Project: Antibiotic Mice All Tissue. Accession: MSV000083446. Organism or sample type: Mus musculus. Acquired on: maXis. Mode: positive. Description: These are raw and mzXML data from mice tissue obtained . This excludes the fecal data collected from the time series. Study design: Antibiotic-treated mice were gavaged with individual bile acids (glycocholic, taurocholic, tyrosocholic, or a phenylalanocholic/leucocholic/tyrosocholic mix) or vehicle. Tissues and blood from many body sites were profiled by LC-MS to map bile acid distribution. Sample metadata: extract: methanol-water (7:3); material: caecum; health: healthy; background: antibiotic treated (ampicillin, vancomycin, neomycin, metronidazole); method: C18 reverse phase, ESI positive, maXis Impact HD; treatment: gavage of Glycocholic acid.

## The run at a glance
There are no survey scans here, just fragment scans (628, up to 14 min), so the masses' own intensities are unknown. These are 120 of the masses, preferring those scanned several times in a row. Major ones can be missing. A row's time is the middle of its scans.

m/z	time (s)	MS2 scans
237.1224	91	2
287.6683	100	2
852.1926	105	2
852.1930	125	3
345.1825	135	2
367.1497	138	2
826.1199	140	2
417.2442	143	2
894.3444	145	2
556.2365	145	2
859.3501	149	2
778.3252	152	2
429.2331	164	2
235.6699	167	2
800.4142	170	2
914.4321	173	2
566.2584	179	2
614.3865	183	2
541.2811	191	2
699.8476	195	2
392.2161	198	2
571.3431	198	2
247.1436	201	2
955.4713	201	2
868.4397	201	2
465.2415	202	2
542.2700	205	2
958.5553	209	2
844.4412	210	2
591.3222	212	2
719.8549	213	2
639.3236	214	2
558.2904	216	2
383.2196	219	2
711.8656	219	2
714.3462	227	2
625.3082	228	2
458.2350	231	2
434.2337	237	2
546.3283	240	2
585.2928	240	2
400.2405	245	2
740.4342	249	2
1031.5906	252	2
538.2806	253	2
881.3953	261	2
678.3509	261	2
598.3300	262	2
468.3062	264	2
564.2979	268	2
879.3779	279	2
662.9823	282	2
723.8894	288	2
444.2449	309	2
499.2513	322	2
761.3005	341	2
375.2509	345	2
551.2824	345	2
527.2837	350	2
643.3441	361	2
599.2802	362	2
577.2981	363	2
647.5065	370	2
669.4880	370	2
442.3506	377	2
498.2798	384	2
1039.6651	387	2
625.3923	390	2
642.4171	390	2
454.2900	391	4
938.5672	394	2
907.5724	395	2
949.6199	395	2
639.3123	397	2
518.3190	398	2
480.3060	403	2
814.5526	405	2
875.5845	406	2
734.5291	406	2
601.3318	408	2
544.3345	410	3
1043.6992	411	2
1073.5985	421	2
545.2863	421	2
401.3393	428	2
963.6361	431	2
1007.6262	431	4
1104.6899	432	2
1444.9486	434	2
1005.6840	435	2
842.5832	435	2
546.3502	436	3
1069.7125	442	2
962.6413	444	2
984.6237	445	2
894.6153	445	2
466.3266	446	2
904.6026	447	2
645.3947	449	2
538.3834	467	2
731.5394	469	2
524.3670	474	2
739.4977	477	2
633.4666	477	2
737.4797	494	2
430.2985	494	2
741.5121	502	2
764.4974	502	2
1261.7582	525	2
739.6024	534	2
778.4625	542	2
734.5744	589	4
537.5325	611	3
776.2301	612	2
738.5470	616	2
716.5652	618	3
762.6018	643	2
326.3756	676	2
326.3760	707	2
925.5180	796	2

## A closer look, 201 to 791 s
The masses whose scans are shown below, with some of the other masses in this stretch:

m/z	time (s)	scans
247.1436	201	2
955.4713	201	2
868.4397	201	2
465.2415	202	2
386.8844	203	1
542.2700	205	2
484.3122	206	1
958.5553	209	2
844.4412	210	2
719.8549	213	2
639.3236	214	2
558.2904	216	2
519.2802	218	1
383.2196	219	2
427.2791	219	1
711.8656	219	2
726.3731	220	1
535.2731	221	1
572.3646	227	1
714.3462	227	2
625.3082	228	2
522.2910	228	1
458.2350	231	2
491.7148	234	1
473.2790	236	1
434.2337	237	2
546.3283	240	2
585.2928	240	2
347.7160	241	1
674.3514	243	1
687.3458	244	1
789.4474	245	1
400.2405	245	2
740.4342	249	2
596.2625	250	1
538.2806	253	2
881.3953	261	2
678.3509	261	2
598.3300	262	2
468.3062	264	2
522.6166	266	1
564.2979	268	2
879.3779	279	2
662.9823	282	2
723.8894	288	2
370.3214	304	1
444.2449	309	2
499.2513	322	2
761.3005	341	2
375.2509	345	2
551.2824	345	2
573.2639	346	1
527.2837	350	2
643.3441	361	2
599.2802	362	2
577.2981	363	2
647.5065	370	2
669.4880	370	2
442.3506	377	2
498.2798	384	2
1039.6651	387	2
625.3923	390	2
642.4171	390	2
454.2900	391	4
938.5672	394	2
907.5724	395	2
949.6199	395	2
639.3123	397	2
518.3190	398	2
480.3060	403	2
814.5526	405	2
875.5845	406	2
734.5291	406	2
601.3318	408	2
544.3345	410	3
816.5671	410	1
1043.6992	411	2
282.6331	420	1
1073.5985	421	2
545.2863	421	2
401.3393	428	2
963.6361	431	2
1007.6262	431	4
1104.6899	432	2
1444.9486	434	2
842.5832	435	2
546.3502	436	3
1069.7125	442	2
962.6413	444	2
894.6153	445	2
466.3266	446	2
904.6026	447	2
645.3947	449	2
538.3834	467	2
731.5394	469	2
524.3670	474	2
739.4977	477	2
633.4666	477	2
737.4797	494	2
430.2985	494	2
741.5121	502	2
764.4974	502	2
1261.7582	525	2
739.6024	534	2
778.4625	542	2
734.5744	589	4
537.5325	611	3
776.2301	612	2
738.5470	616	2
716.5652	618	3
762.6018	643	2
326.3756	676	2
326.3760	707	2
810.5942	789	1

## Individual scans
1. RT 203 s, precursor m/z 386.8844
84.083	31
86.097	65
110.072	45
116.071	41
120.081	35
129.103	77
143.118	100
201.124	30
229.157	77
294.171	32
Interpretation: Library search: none. Formula: undetermined. Small ions: 116.071 C5H10NO2+, 86.097 C5H12N+. Possible markers: 86.097 (leucine or isoleucine immonium).

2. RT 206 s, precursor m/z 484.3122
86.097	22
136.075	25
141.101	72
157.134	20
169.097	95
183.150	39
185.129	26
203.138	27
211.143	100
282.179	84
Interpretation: Likely formula C23H41N5O6 ([M+H]+, ion C23H42N5O6+). (p = 0.94). Class: Polypeptides.
Annotated peaks: m/z 211.143 C11H19N2O2+; m/z 203.138 C9H19N2O3+; m/z 169.097 C8H13N2O2+; m/z 157.134 C8H17N2O+; m/z 141.101 C7H13N2O+; m/z 136.075 C8H10NO+; m/z 86.097 C5H12N+

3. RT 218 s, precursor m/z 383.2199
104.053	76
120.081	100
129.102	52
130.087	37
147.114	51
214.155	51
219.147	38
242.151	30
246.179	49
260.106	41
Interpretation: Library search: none. Formula: undetermined. Small ions: 129.102 C6H13N2O+.

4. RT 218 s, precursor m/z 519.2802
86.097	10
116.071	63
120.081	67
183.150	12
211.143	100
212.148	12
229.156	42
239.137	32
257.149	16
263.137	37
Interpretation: Ion formula C26H39N4O7+; adduct and structure open. (p = 0.91). Class: Carboxylic acids and derivatives.
Annotated peaks: m/z 257.149 C12H21N2O4+; m/z 211.143 C11H19N2O2+; m/z 183.150 C10H19N2O+; m/z 116.071 C5H10NO2+; m/z 86.097 C5H12N+

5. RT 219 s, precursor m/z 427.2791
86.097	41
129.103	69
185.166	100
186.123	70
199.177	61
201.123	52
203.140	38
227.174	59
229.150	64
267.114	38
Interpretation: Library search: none. Formula: undetermined.

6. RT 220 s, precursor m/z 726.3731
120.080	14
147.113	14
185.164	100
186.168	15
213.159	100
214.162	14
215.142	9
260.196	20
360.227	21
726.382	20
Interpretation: Best formula C40H48FN7O5 as [M+H]+; not identified further.
Annotated peaks: m/z 726.382 C40H49FN7O5+ precursor; m/z 260.196 C12H26N3O3+; m/z 215.142 C15H19O+; m/z 213.159 C11H21N2O2+; m/z 185.164 C10H21N2O+; m/z 147.113 C6H15N2O2+

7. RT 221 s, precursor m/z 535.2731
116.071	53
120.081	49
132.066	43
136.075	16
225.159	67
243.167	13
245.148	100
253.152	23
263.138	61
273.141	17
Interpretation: Ion formula C26H39N4O8+; adduct and structure open. (p = 0.94).
Annotated peaks: m/z 263.138 C14H19N2O3+; m/z 245.148 C11H21N2O4+; m/z 225.159 C12H21N2O2+; m/z 136.075 C8H10NO+; m/z 132.066 C5H10NO3+; m/z 116.071 C5H10NO2+

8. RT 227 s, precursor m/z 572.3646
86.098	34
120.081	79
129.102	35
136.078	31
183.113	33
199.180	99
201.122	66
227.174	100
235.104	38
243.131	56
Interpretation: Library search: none. Formula: undetermined. Small ions: 129.102 C6H13N2O+.

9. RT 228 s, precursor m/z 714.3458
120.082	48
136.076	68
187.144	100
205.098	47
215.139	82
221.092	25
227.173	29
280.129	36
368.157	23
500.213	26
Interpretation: Likely formula C34H47N7O10 ([M+H]+, ion C34H48N7O10+). (p = 0.94).
Annotated peaks: m/z 500.213 C24H30N5O7+; m/z 221.092 C11H13N2O3+; m/z 215.139 C10H19N2O3+; m/z 187.144 C9H19N2O2+; m/z 136.076 C8H10NO+

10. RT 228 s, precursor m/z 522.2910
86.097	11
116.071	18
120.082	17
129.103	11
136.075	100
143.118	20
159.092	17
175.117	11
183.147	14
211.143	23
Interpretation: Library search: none. Formula: undetermined. Small ions: 143.118 C7H15N2O+, 136.075 C8H10NO+, 116.071 C5H10NO2+. Possible markers: 136.075 (tyrosine immonium).

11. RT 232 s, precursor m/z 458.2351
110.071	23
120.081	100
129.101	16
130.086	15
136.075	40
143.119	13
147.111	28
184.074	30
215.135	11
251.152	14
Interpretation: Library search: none. Formula: undetermined. Small ions: 110.071 C5H8N3+. Possible markers: 110.071 (histidine immonium).

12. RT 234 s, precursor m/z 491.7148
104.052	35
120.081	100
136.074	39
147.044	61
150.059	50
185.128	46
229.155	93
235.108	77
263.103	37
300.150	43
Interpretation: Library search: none. Formula: undetermined.

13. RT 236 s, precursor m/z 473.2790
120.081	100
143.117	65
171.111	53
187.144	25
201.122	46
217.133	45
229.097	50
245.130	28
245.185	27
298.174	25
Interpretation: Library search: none. Formula: undetermined. Small ions: 143.117 C7H15N2O+.

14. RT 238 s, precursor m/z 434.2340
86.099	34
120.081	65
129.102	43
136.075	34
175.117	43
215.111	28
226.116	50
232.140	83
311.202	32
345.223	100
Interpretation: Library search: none. Formula: undetermined. Small ions: 136.075 C8H10NO+, 129.102 C6H13N2O+. Possible markers: 136.075 (tyrosine immonium).

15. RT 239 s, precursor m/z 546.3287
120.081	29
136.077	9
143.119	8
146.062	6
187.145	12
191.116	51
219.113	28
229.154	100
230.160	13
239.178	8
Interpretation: Ion formula probably C28H44N5O6+. (p = 0.87). Class: Polypeptides.
Annotated peaks: m/z 239.178 C18H23+; m/z 229.154 C11H21N2O3+; m/z 219.113 C12H15N2O2+

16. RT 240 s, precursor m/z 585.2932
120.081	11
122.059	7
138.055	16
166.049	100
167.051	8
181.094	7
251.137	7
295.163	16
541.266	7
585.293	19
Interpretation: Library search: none. Formula: undetermined.

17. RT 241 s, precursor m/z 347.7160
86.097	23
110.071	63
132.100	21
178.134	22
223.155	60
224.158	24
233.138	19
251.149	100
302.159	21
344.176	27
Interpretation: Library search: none. Formula: undetermined. Small ions: 110.071 C5H8N3+. Possible markers: 110.071 (histidine immonium).

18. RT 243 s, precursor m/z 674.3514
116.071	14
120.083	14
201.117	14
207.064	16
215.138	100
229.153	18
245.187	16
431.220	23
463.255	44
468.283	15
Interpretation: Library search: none. Formula: undetermined. Small ions: 116.071 C5H10NO2+.

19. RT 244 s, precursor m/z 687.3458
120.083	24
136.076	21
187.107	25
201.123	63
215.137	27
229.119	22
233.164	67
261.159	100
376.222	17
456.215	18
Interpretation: Ion formula probably C37H47N6O7+. (p = 0.56).
Annotated peaks: m/z 456.215 C29H30NO4+; m/z 376.222 C20H30N3O4+; m/z 261.159 C15H21N2O2+; m/z 233.164 C14H21N2O+; m/z 201.123 C9H17N2O3+; m/z 187.107 C8H15N2O3+

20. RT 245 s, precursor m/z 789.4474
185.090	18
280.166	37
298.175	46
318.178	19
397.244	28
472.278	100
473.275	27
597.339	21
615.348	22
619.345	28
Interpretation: Likely formula C38H60N8O10 ([M+H]+, ion C38H61N8O10+). (p = 0.95).
Annotated peaks: m/z 615.348 C31H47N6O7+ (C7H14N2O3 lost); m/z 298.175 C14H24N3O4+; m/z 280.166 C14H22N3O3+; m/z 185.090 C6H11N5O2+•

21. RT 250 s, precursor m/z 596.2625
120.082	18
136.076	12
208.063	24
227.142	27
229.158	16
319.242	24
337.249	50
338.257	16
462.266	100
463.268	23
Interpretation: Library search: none. Formula: undetermined.

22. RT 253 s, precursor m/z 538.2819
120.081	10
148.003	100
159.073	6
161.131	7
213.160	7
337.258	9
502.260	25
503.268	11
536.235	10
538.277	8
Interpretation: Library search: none. Formula: undetermined. Small ions: 161.131 C12H17+.

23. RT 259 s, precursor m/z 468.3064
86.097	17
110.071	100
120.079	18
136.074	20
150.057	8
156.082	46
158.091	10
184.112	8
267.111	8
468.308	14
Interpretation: Likely formula C24H41N3O6 ([M+H]+, ion C24H42N3O6+). A better scan would help confirm this. (p = 0.70).
Annotated peaks: m/z 468.308 C24H42N3O6+ precursor; m/z 184.112 C13H14N+; m/z 136.074 C8H10NO+; m/z 110.071 C5H8N3+; m/z 86.097 C5H12N+

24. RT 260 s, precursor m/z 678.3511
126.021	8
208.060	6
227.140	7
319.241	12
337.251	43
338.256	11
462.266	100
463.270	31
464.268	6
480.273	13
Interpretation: Likely formula C32H55NO12S ([M+H]+, ion C32H56NO12S+).

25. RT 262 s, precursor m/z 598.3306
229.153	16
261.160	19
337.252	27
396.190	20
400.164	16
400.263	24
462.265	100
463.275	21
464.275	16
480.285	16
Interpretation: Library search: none. Formula: undetermined.

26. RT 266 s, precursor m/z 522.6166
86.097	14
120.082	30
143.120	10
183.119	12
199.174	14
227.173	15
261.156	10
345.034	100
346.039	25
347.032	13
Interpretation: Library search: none. Formula: undetermined. Small ions: 86.097 C5H12N+.

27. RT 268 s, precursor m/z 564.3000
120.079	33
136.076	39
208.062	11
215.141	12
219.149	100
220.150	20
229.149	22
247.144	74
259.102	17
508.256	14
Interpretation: Ion formula probably C27H42N5O8+. (p = 0.87).
Annotated peaks: m/z 259.102 C9H15N4O5+; m/z 247.144 C14H19N2O2+; m/z 219.149 C13H19N2O+; m/z 208.062 C11H6N5+; m/z 136.076 C8H10NO+

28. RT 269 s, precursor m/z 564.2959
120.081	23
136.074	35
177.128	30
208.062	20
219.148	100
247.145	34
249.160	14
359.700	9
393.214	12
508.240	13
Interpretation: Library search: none. Formula: undetermined.

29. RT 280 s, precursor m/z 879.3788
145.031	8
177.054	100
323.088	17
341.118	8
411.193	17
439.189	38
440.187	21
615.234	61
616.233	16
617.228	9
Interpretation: Likely formula C48H54N4O12 ([M+H]+, ion C48H55N4O12+). (p = 0.70).
Annotated peaks: m/z 617.228 C37H33N2O7+; m/z 616.233 C38H34NO7+; m/z 440.187 C16H30N3O11+; m/z 341.118 C11H21N2O10+; m/z 323.088 C14H15N2O7+; m/z 177.054 C10H9O3+

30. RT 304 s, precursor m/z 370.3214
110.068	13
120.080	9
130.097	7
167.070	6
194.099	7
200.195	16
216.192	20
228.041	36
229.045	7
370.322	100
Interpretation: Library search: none. Formula: undetermined. Small ions: 167.070 C9H11O3+, 130.097 C5H12N3O+.

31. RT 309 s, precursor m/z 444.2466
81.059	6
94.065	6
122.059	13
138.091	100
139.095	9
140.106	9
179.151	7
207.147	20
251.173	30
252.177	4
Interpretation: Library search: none. Formula: undetermined. Small ions: 138.091 C8H12NO+, 94.065 C6H8N+.

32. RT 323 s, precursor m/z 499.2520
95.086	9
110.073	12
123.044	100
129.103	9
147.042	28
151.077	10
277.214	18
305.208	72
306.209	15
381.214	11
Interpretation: Ion formula C25H39O10+; adduct and structure open. A better scan would help confirm this.

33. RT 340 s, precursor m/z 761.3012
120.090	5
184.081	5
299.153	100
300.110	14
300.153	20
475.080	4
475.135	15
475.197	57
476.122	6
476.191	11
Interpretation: [M+H]+ of C39H44N4O12; a weak lead is Bilirubin glucuronide, C=CC1=C(C)C(=Cc2[nH]c(Cc3[nH]c(C=C4NC(=O)C(C)=C4C=C)c(C)c3CCC(=O)O)c(CCC(=O)OC3OC(C(=O)O)C(O)C(O)C3O)c2C)NC1=O or something close to it. A better scan would help confirm this. (p = 0.52).
Possible structures for C39H44N4O12 [M+H]+ (probability): Bilirubin glucuronide, C=CC1=C(C)C(=Cc2[nH]c(Cc3[nH]c(C=C4NC(=O)C(C)=C4C=C)c(C)c3CCC(=O)O)c(CCC(=O)OC3OC(C(=O)O)C(O)C(O)C3O)c2C)NC1=O 0.21; mono(glucosyluronic acid)bilirubin, C=CC1=C(C)C(=Cc2[nH]c(Cc3[nH]c(C=C4NC(=O)C(C)=C4C=C)c(C)c3CCC(=O)OC3OC(C(=O)O)C(O)C(O)C3O)c(CCC(=O)O)c2C)NC1=O 0.19; C=CC1=C(C)C(=Cc2[nH]c(Cc3[nH]c(C=C4NC(=O)C(C)=C4C=C)c(C)c3CCC(=O)O)c(CCC(=O)OC3C(O)C(O)OC(C(=O)O)C3O)c2C)NC1=O 0.03; C=CC1=C(C)C(=Cc2[nH]c(Cc3[nH]c(C=C4NC(=O)C(C)=C4C=C)c(C)c3CCC(=O)O)c(CCC(=O)OC3C(O)OC(C(=O)O)C(O)C3O)c2C)NC1=O 0.03; not listed 0.54
Annotated peaks: m/z 476.191 C24H30NO9+; m/z 475.135 C22H23N2O10+; m/z 300.110 C16H16N2O4+•; m/z 299.153 C21H19N2+; m/z 184.081 C5H14NO6+

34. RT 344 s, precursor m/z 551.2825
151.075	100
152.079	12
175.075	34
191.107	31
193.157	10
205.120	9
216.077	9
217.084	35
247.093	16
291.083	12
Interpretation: Ion formula probably C29H43O10+. A better scan would help confirm this. (p = 0.90).
Annotated peaks: m/z 191.107 C12H15O2+; m/z 175.075 C11H11O2+; m/z 151.075 C9H11O2+

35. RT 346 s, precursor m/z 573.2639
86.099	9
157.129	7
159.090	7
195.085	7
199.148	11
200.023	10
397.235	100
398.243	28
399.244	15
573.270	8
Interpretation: Ion formula C29H42NaO10+; adduct and structure open. (p = 0.92).
Annotated peaks: m/z 573.270 C29H42NaO10+ precursor; m/z 397.235 C23H34NaO4+ (C6H8O6 lost); m/z 199.148 C15H19+

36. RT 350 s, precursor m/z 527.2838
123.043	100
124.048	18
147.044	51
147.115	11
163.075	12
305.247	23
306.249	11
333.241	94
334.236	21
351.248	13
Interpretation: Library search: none. Formula: undetermined.

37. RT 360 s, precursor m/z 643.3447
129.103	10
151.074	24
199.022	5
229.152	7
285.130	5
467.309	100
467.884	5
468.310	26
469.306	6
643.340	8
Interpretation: Ion formula probably C34H52NaO10+. A better scan would help confirm this.

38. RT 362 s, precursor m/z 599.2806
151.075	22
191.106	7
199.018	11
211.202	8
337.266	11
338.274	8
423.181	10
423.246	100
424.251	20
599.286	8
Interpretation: Ion formula probably C31H44NaO10+. A better scan would help confirm this. Some main peaks are unassigned, so the spectrum may be mixed.

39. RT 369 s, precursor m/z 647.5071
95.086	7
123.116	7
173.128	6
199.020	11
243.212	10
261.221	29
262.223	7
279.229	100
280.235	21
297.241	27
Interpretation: Ion formula probably C36H71O9+. Some main peaks are unassigned, so the spectrum may be mixed.

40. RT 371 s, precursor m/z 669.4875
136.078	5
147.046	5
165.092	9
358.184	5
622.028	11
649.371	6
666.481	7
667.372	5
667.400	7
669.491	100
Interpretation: Ion formula probably C36H70NaO9+. This ion alone may not settle the call.

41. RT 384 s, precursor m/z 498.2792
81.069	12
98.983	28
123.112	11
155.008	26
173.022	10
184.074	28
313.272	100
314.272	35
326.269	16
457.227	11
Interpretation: Probably LPS 16:0, C22H44NO9P, as [M+H]+. (p = 0.76).
Annotated peaks: m/z 326.269 C19H36NO3+ (C3H9O6P lost); m/z 313.272 C19H37O3+ (C3H8NO6P lost); m/z 98.983 H4O4P+; m/z 81.069 C6H9+

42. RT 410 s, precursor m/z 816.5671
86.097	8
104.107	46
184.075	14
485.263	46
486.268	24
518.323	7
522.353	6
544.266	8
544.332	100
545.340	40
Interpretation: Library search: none. Formula: undetermined. Small ions: 104.107 C5H14NO+, 86.097 C5H12N+. Possible markers: 104.107 (choline).

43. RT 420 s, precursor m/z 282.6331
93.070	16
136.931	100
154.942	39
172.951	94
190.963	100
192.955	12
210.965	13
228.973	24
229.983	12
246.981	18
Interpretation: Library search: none. Formula: undetermined.

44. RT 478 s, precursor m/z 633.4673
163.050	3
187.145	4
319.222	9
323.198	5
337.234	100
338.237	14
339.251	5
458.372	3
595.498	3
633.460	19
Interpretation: Ion formula C36H66NaO7+; adduct and structure open. (p = 0.90).
Annotated peaks: m/z 339.251 C20H35O4+; m/z 337.234 C18H34NaO4+

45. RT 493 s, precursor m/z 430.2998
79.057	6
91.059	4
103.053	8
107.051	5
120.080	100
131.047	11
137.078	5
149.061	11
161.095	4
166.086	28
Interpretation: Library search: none. Formula: undetermined. Small ions: 103.053 C8H7+.

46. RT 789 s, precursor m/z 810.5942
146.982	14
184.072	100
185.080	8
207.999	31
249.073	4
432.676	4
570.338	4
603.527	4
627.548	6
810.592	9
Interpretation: Ion formula C46H85NO8P+; adduct and structure open. (p = 0.97).
Annotated peaks: m/z 810.592 C46H85NO8P+ precursor; m/z 249.073 C6H18O8P+; m/z 185.080 C9H13O4+

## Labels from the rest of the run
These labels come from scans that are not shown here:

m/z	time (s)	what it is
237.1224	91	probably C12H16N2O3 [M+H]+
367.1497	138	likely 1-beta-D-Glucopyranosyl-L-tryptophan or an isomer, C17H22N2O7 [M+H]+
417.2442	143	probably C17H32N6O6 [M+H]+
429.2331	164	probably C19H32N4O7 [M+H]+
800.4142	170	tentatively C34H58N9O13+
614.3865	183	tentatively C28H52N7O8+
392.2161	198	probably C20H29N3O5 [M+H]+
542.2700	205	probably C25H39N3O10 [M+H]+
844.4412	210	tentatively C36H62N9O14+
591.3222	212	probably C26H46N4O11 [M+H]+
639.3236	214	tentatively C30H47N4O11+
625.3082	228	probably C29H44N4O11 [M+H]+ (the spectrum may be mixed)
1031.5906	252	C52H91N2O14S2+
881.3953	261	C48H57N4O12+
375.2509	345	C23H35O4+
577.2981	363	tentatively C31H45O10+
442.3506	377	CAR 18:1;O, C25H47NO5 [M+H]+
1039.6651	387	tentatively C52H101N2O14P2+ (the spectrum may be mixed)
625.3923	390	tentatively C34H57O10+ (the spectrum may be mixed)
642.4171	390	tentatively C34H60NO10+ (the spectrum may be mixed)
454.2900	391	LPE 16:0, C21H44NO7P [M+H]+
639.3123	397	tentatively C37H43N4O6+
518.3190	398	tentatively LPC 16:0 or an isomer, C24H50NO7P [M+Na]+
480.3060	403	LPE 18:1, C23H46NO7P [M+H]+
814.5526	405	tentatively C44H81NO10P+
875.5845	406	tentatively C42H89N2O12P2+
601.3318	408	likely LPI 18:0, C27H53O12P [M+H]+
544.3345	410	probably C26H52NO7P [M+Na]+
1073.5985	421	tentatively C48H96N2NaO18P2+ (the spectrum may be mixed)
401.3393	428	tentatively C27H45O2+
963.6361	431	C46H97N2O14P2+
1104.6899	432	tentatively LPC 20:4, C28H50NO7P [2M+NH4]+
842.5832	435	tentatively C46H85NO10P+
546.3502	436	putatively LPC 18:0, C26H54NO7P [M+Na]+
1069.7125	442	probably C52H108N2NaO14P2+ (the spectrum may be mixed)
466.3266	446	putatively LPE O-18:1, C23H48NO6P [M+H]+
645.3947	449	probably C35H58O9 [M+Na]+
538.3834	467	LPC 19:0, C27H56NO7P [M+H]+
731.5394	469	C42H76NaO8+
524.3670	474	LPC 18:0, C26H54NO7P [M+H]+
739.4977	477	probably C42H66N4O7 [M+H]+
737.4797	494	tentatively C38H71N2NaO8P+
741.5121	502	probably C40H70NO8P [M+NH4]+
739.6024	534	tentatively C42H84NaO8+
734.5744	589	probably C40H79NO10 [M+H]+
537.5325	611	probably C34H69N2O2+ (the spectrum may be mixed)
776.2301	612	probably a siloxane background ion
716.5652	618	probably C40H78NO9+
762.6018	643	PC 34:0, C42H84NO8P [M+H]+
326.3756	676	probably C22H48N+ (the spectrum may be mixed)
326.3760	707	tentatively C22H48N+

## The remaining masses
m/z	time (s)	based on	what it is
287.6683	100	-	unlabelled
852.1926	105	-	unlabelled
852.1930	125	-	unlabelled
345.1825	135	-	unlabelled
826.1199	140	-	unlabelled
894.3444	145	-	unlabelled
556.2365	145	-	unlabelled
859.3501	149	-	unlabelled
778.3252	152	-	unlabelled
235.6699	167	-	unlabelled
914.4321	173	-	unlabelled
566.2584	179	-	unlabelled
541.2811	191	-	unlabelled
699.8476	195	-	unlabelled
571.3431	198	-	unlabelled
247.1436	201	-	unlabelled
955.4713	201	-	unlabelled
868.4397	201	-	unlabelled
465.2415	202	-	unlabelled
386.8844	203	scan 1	unlabelled
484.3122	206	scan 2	probably C23H41N5O6 [M+H]+
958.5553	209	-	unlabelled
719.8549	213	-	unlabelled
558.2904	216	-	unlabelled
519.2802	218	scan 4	C26H39N4O7+
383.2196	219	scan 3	unlabelled
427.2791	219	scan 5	unlabelled
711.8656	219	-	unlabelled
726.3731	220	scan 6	probably C40H48FN7O5 [M+H]+
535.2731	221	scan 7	C26H39N4O8+
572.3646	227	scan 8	unlabelled
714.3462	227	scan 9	probably C34H47N7O10 [M+H]+
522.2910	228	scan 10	unlabelled
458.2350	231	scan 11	unlabelled
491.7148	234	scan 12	unlabelled
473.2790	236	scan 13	unlabelled
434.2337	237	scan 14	unlabelled
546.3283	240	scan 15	tentatively C28H44N5O6+
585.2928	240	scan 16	unlabelled
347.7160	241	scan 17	unlabelled
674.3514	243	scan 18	unlabelled
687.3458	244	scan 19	tentatively C37H47N6O7+
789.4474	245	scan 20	probably C38H60N8O10 [M+H]+
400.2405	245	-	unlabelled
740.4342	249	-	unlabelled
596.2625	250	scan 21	unlabelled
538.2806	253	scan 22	unlabelled
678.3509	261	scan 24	probably C32H55NO12S [M+H]+
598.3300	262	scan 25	unlabelled
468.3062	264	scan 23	probably C24H41N3O6 [M+H]+
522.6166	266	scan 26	unlabelled
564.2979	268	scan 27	tentatively C27H42N5O8+
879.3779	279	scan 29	probably C48H54N4O12 [M+H]+
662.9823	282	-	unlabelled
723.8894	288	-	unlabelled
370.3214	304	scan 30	unlabelled
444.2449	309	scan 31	unlabelled
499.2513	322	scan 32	probably C25H39O10+
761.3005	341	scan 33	tentatively Bilirubin glucuronide or an isomer, C39H44N4O12 [M+H]+
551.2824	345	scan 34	tentatively C29H43O10+
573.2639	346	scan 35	C29H42NaO10+
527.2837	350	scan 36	unlabelled
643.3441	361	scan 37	tentatively C34H52NaO10+
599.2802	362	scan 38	tentatively C31H44NaO10+ (the spectrum may be mixed)
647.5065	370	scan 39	tentatively C36H71O9+ (the spectrum may be mixed)
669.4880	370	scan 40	tentatively C36H70NaO9+
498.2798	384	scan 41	likely LPS 16:0, C22H44NO9P [M+H]+
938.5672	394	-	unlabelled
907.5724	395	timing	probably [2M+H]+ of the molecule that gives 454.2900 (LPE 16:0)
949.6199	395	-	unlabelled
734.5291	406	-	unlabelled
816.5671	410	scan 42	unlabelled
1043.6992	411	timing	probably [2M+H]+ of the molecule that gives 544.3345 (C26H52NO7P)
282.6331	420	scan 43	unlabelled
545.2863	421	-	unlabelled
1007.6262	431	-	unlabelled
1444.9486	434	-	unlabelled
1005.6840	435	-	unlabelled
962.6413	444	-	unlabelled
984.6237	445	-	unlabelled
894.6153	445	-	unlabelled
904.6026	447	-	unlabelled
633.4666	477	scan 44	C36H66NaO7+
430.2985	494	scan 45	unlabelled
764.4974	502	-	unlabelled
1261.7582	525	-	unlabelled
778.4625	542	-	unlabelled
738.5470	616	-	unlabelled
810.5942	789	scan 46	C46H85NO8P+
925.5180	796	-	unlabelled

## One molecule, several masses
- At 391 s, 2 masses probably come from one molecule, LPE 16:0 (C21H44NO7P): 454.2900 [M+H]+ and 907.5724 [2M+H]+.
- At 410 s, 2 masses probably come from one molecule, C26H52NO7P: 544.3345 [M+Na]+ and 1043.6992 [2M+H]+.